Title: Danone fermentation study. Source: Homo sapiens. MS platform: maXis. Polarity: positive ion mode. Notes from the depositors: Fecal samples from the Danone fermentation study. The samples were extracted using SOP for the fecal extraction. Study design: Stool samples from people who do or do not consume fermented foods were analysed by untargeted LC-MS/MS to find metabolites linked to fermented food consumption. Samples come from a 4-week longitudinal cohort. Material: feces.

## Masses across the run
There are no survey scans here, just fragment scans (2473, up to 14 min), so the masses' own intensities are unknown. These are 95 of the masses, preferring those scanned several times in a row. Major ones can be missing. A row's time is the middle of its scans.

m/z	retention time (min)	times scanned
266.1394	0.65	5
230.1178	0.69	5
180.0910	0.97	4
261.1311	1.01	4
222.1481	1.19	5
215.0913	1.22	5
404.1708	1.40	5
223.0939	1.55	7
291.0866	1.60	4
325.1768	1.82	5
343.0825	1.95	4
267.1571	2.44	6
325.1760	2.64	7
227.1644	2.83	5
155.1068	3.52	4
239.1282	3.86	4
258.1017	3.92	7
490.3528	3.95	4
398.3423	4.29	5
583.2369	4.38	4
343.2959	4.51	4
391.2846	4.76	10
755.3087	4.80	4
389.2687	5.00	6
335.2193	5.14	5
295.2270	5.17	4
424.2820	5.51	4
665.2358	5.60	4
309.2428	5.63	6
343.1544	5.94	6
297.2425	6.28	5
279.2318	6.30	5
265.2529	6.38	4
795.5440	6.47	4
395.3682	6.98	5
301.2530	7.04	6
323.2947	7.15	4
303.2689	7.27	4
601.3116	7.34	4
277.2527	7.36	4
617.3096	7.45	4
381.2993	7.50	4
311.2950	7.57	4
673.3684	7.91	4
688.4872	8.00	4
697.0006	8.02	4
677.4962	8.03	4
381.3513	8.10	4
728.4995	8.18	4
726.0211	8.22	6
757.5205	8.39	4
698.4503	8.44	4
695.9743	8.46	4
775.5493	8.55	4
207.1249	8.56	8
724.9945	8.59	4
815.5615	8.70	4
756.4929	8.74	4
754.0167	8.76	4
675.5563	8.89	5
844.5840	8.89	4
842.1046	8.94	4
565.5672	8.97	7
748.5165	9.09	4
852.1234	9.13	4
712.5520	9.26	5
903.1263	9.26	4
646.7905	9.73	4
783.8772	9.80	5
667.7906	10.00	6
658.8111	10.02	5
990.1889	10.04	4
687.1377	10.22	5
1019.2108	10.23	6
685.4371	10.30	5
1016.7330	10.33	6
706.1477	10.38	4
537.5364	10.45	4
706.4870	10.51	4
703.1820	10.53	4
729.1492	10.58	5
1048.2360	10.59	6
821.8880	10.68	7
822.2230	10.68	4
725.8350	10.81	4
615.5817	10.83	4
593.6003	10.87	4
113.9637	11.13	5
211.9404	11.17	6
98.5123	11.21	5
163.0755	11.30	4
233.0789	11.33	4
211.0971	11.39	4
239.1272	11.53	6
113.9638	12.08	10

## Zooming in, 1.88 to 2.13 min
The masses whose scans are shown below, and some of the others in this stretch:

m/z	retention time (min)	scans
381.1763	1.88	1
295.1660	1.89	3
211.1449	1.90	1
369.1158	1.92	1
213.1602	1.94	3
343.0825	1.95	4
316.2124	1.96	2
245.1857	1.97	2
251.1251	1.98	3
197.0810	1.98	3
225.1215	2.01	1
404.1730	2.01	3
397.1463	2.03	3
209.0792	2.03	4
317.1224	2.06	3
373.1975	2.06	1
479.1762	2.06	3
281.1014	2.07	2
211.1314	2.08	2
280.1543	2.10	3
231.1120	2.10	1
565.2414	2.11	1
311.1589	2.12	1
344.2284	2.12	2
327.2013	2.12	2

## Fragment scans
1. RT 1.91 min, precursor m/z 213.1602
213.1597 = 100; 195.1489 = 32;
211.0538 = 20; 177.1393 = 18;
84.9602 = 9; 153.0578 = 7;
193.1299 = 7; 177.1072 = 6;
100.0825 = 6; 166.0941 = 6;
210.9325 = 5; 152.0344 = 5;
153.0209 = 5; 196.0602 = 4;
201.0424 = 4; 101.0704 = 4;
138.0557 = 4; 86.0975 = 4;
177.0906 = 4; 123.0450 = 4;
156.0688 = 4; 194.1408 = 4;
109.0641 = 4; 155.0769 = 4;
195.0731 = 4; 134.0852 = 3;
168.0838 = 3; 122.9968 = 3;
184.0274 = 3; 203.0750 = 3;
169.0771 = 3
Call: Fragment formulas: 195.1489 C11H19N2O+, 177.1393 C11H17N2+, 101.0704 C4H9N2O+. Ion formula probably C11H21N2O2+.

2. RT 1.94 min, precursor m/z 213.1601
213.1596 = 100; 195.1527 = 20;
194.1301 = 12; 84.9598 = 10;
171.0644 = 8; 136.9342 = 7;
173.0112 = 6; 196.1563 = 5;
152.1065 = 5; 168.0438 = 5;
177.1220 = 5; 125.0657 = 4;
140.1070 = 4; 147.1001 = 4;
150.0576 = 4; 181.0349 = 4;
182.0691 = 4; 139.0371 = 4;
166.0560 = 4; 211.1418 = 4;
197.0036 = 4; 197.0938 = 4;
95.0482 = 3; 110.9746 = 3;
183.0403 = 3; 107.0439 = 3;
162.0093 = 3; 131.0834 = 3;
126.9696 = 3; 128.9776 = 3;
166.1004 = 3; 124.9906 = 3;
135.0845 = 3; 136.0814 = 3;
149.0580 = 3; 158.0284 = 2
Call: Ion formula probably C11H21N2O2+. A better scan would help confirm this.

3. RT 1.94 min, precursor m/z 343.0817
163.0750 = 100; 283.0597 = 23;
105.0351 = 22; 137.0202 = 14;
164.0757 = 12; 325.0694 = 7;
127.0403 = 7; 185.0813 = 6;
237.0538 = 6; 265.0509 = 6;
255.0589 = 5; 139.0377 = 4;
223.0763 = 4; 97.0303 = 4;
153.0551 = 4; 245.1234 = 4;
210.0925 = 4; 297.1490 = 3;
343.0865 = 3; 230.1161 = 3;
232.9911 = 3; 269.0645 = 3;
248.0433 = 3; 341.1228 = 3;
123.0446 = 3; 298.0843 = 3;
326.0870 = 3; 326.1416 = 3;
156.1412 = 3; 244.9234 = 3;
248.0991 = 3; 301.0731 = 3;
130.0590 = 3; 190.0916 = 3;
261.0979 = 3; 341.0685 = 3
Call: Fragment formulas: 283.0597 C16H11O5+, 237.0538 C15H9O3+, 223.0763 C15H11O2+, 163.0750 C10H11O2+, 153.0551 C8H9O3+. Ion formula probably C18H15O7+. Estimated probability 0.83.

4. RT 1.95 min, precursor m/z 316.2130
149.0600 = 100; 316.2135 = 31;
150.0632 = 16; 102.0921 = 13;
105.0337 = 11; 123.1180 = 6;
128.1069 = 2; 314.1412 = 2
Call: C16H30NO5+; most likely C16H29NO5 as [M+H]+. No structure assigned. A better scan would help confirm this. Estimated probability 0.70.
Chance of each structure for C16H29NO5 [M+H]+:
- COC(=O)CCC(=O)OCCN1C(C)(C)CC(O)CC1(C)C, p=0.13
- COC(=O)CCC(=O)OC1CC(C)(C)N(CCO)C(C)(C)C1 (in silico), p=0.03
- not listed, p=0.84

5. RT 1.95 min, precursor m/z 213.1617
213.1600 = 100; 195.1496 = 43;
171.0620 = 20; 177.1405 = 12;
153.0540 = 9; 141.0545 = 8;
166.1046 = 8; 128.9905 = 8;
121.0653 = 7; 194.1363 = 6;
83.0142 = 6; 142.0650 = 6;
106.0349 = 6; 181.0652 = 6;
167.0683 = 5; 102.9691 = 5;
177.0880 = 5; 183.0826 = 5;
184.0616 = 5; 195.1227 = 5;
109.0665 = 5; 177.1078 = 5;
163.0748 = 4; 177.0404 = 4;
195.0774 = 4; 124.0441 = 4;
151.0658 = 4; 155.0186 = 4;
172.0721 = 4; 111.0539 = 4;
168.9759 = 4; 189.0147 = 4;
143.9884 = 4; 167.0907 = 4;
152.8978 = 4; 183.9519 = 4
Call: Precursor loses 2 H2O to 177.1405.

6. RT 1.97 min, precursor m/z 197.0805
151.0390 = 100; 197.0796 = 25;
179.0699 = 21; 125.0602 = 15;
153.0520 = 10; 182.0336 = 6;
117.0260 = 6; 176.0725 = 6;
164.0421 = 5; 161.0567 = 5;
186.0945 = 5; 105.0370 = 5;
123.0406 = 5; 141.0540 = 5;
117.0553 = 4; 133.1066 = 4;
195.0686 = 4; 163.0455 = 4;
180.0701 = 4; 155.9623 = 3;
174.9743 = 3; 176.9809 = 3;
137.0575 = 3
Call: [M+H]+ of C10H12O4; best candidate, uncertain: beta-Hydroxypropiovanillone, COc1cc(C(=O)CCO)ccc1O. Estimated probability 0.54. Class: Organooxygen compounds. A better scan would help confirm this.
Chance of each structure for C10H12O4 [M+H]+:
- beta-Hydroxypropiovanillone, COc1cc(C(=O)CCO)ccc1O, p=0.54
- 3-hydroxy-1-(3-hydroxy-4-methoxyphenyl)propan-1-one, COc1ccc(C(=O)CCO)cc1O, p=0.03
- not listed, p=0.43

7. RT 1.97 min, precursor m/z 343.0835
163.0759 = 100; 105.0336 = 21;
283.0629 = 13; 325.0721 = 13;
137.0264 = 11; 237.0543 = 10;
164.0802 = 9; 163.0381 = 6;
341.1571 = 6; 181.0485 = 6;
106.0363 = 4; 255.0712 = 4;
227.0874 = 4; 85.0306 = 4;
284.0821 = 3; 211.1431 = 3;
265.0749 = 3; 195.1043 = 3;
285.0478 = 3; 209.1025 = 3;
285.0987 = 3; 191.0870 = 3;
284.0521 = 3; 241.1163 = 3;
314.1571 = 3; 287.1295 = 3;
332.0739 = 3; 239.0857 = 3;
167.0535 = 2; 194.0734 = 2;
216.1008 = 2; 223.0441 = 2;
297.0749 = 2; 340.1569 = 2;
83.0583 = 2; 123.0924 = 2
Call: Precursor loses H2O to 325.0721, C2H4O2 to 283.0629.

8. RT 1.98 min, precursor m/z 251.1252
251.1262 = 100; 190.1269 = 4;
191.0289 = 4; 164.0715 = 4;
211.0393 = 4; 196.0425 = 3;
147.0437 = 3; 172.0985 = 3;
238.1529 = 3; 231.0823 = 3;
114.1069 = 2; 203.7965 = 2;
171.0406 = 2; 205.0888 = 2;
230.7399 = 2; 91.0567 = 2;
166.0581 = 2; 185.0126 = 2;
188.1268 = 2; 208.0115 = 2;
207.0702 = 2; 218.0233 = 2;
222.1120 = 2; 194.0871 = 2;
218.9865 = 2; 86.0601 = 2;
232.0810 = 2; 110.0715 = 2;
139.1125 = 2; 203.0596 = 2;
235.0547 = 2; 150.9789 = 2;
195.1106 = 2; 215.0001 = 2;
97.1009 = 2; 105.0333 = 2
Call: Ion formula probably C12H20NaO4+. A better scan would help confirm this.

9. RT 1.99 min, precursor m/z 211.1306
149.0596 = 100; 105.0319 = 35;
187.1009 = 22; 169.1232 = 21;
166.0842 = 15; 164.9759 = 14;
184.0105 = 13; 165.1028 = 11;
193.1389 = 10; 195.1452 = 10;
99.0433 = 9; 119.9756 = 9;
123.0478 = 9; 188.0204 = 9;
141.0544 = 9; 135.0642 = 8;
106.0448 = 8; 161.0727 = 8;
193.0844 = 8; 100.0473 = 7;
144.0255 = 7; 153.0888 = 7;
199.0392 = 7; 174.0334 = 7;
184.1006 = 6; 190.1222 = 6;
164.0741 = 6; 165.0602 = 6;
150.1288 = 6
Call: Fragments with one fitting formula: 165.1028 C9H13N2O+, 141.0544 C7H9O3+.

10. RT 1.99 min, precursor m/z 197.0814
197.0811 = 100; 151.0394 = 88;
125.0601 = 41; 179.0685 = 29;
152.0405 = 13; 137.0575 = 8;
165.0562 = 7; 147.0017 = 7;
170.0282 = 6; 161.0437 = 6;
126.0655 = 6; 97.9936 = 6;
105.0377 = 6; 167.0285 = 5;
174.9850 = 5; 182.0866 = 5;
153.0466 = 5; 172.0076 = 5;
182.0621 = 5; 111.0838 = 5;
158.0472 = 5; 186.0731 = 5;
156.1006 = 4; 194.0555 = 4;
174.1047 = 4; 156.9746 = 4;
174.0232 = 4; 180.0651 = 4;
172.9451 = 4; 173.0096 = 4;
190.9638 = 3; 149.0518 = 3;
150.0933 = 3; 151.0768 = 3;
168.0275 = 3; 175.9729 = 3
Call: C10H13O4+; most likely C10H12O4 as [M+H]+. No structure assigned. Estimated probability 0.91. Class: Organooxygen compounds. A better scan would help confirm this.
Chance of each structure for C10H12O4 [M+H]+:
- beta-Hydroxypropiovanillone, COc1cc(C(=O)CCO)ccc1O, p=0.11
- not listed, p=0.89

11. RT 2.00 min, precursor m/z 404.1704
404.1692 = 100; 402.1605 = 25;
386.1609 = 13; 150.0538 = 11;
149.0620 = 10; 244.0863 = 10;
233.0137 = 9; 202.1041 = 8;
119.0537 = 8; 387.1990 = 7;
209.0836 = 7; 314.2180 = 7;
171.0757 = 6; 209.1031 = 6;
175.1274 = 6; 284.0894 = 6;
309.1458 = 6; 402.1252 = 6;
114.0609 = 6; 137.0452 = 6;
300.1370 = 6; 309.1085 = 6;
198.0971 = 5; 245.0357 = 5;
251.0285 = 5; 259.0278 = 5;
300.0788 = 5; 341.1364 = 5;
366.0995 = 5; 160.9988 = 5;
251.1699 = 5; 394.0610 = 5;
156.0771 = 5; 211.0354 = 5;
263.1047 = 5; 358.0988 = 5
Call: Fragment formulas: 386.1609 C21H24NO6+, 198.0971 C6H16NO6+, 137.0452 C4H9O5+. Ion formula probably C21H26NO7+.

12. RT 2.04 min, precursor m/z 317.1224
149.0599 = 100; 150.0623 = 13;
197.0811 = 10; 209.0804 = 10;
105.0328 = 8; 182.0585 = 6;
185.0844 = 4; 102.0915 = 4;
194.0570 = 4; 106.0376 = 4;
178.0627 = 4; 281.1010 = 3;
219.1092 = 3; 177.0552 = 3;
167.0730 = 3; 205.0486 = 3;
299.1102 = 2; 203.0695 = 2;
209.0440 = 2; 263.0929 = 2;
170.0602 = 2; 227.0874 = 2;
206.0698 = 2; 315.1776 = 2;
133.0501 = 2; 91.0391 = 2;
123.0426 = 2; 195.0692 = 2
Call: Ion formula probably C14H21O8+. May be an in-source fragment. Estimated probability 0.84.

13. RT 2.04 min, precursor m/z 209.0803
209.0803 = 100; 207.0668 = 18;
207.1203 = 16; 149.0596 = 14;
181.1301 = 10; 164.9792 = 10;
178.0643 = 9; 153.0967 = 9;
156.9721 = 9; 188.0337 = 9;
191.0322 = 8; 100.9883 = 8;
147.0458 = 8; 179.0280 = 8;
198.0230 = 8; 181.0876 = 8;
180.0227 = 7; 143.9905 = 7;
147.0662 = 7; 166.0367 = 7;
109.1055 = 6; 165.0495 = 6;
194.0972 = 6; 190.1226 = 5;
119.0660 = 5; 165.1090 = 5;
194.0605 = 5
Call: Ion formula probably C11H13O4+. A better scan would help confirm this.

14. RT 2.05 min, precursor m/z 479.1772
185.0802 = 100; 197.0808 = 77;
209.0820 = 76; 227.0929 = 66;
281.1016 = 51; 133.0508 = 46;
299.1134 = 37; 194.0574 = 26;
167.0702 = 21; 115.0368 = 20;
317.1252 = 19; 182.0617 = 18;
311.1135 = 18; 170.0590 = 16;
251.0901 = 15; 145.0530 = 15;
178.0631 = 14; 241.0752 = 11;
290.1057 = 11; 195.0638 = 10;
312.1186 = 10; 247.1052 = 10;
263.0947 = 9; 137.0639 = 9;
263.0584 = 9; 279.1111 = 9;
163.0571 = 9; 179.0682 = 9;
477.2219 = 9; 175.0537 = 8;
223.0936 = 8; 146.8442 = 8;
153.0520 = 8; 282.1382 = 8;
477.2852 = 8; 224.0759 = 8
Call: Tentatively Kelampayoside A, COc1cc(OC2OC(COC3OCC(O)(CO)C3O)C(O)C(O)C2O)cc(OC)c1OC or a related isomer (C20H30O13, [M+H]+). A better scan would help confirm this. Estimated probability 0.54.
Chance of each structure for C20H30O13 [M+H]+:
- Kelampayoside A, COc1cc(OC2OC(COC3OCC(O)(CO)C3O)C(O)C(O)C2O)cc(OC)c1OC, p=0.13
- COc1cc(OC2OC(COC3OCC(O)C(O)C3O)C(O)C(O)C2O)cc(OC)c1OC, p=0.06
- not listed, p=0.81

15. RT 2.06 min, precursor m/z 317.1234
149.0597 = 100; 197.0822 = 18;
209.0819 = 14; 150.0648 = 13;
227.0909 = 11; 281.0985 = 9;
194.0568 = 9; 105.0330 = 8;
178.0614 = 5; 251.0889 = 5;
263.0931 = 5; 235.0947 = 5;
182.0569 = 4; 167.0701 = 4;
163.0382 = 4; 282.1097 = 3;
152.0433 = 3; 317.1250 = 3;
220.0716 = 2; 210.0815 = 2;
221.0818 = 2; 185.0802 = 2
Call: Ion formula C14H21O8+; adduct and structure open. May be an in-source fragment. Estimated probability 0.98.

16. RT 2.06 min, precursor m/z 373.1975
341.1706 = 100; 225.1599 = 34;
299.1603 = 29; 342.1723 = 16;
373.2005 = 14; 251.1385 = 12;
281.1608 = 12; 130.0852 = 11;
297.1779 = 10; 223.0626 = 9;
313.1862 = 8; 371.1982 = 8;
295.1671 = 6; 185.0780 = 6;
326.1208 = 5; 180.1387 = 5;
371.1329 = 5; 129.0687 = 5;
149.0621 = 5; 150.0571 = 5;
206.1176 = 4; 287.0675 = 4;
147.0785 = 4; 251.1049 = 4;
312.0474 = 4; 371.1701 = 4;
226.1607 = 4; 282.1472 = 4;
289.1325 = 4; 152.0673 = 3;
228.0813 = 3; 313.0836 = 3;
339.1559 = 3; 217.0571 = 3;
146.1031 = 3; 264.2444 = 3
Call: Formula candidates: C17H29N2O7+, score 0.26. Precursor loses CH4O to 341.1706.

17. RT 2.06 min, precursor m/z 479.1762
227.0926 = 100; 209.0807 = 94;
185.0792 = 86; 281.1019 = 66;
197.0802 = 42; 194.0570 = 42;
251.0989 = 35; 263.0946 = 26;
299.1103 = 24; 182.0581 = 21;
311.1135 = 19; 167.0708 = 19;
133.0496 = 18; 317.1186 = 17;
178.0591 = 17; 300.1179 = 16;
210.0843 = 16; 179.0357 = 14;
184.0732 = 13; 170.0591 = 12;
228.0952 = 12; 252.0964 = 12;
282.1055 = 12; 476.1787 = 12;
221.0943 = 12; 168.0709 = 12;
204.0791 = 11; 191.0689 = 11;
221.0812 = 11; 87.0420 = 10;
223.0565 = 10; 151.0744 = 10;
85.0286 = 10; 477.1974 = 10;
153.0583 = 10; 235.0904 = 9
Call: Ion formula C20H31O13+; adduct and structure open.

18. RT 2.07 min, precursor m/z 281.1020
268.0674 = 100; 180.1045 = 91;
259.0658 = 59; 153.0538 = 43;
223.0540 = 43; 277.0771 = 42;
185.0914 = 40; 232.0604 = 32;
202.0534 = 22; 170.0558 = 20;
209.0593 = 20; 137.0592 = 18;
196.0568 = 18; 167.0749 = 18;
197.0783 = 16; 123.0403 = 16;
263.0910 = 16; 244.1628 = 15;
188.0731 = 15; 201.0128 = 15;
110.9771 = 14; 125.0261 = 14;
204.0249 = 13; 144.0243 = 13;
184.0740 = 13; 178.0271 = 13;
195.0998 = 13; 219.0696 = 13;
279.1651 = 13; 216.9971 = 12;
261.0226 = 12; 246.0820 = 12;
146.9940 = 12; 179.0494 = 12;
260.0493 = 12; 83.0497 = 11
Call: Ion formula probably C14H17O6+.

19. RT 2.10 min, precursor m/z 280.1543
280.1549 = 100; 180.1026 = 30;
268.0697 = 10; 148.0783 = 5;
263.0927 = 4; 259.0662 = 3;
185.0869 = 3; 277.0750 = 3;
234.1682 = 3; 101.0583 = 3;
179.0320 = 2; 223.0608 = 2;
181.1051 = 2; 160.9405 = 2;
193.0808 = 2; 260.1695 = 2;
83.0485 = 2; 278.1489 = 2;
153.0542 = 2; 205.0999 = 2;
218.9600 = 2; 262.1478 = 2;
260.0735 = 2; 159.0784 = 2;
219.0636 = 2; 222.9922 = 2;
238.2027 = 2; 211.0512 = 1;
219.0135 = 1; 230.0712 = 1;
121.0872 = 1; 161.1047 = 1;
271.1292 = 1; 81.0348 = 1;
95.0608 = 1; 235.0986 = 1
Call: Ion formula C15H22NO4+; adduct and structure open. Estimated probability 0.95.

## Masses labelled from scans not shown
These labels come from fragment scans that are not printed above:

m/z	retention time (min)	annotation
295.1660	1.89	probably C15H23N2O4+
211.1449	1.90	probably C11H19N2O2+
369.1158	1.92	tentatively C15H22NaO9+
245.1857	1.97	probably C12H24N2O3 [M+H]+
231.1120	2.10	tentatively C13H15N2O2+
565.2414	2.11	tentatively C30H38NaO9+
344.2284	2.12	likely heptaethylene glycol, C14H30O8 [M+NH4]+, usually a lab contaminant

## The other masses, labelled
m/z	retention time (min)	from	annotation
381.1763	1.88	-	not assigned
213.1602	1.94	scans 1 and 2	tentatively C11H21N2O2+
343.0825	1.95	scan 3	tentatively C18H15O7+
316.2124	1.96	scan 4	probably C16H29NO5 [M+H]+
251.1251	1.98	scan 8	tentatively C12H20NaO4+
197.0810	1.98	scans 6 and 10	tentatively beta-Hydroxypropiovanillone, C10H12O4 [M+H]+
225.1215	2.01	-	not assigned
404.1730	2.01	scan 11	tentatively C21H26NO7+
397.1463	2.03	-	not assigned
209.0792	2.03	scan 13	tentatively C11H13O4+
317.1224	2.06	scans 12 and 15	tentatively C14H21O8+
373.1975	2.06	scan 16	not assigned
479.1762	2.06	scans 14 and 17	tentatively Kelampayoside A or an isomer, C20H30O13 [M+H]+
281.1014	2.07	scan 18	tentatively C14H17O6+
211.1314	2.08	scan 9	not assigned
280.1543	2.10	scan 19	C15H22NO4+
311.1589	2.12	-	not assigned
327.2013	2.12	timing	probably [M+H]+ of the molecule that gives 344.2284 (likely heptaethylene glycol), usually a lab contaminant

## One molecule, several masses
- At 2.12 min, 2 masses probably come from one molecule, likely heptaethylene glycol (C14H30O8), usually a lab contaminant: 344.2284 [M+NH4]+ and 327.2013 [M+H]+.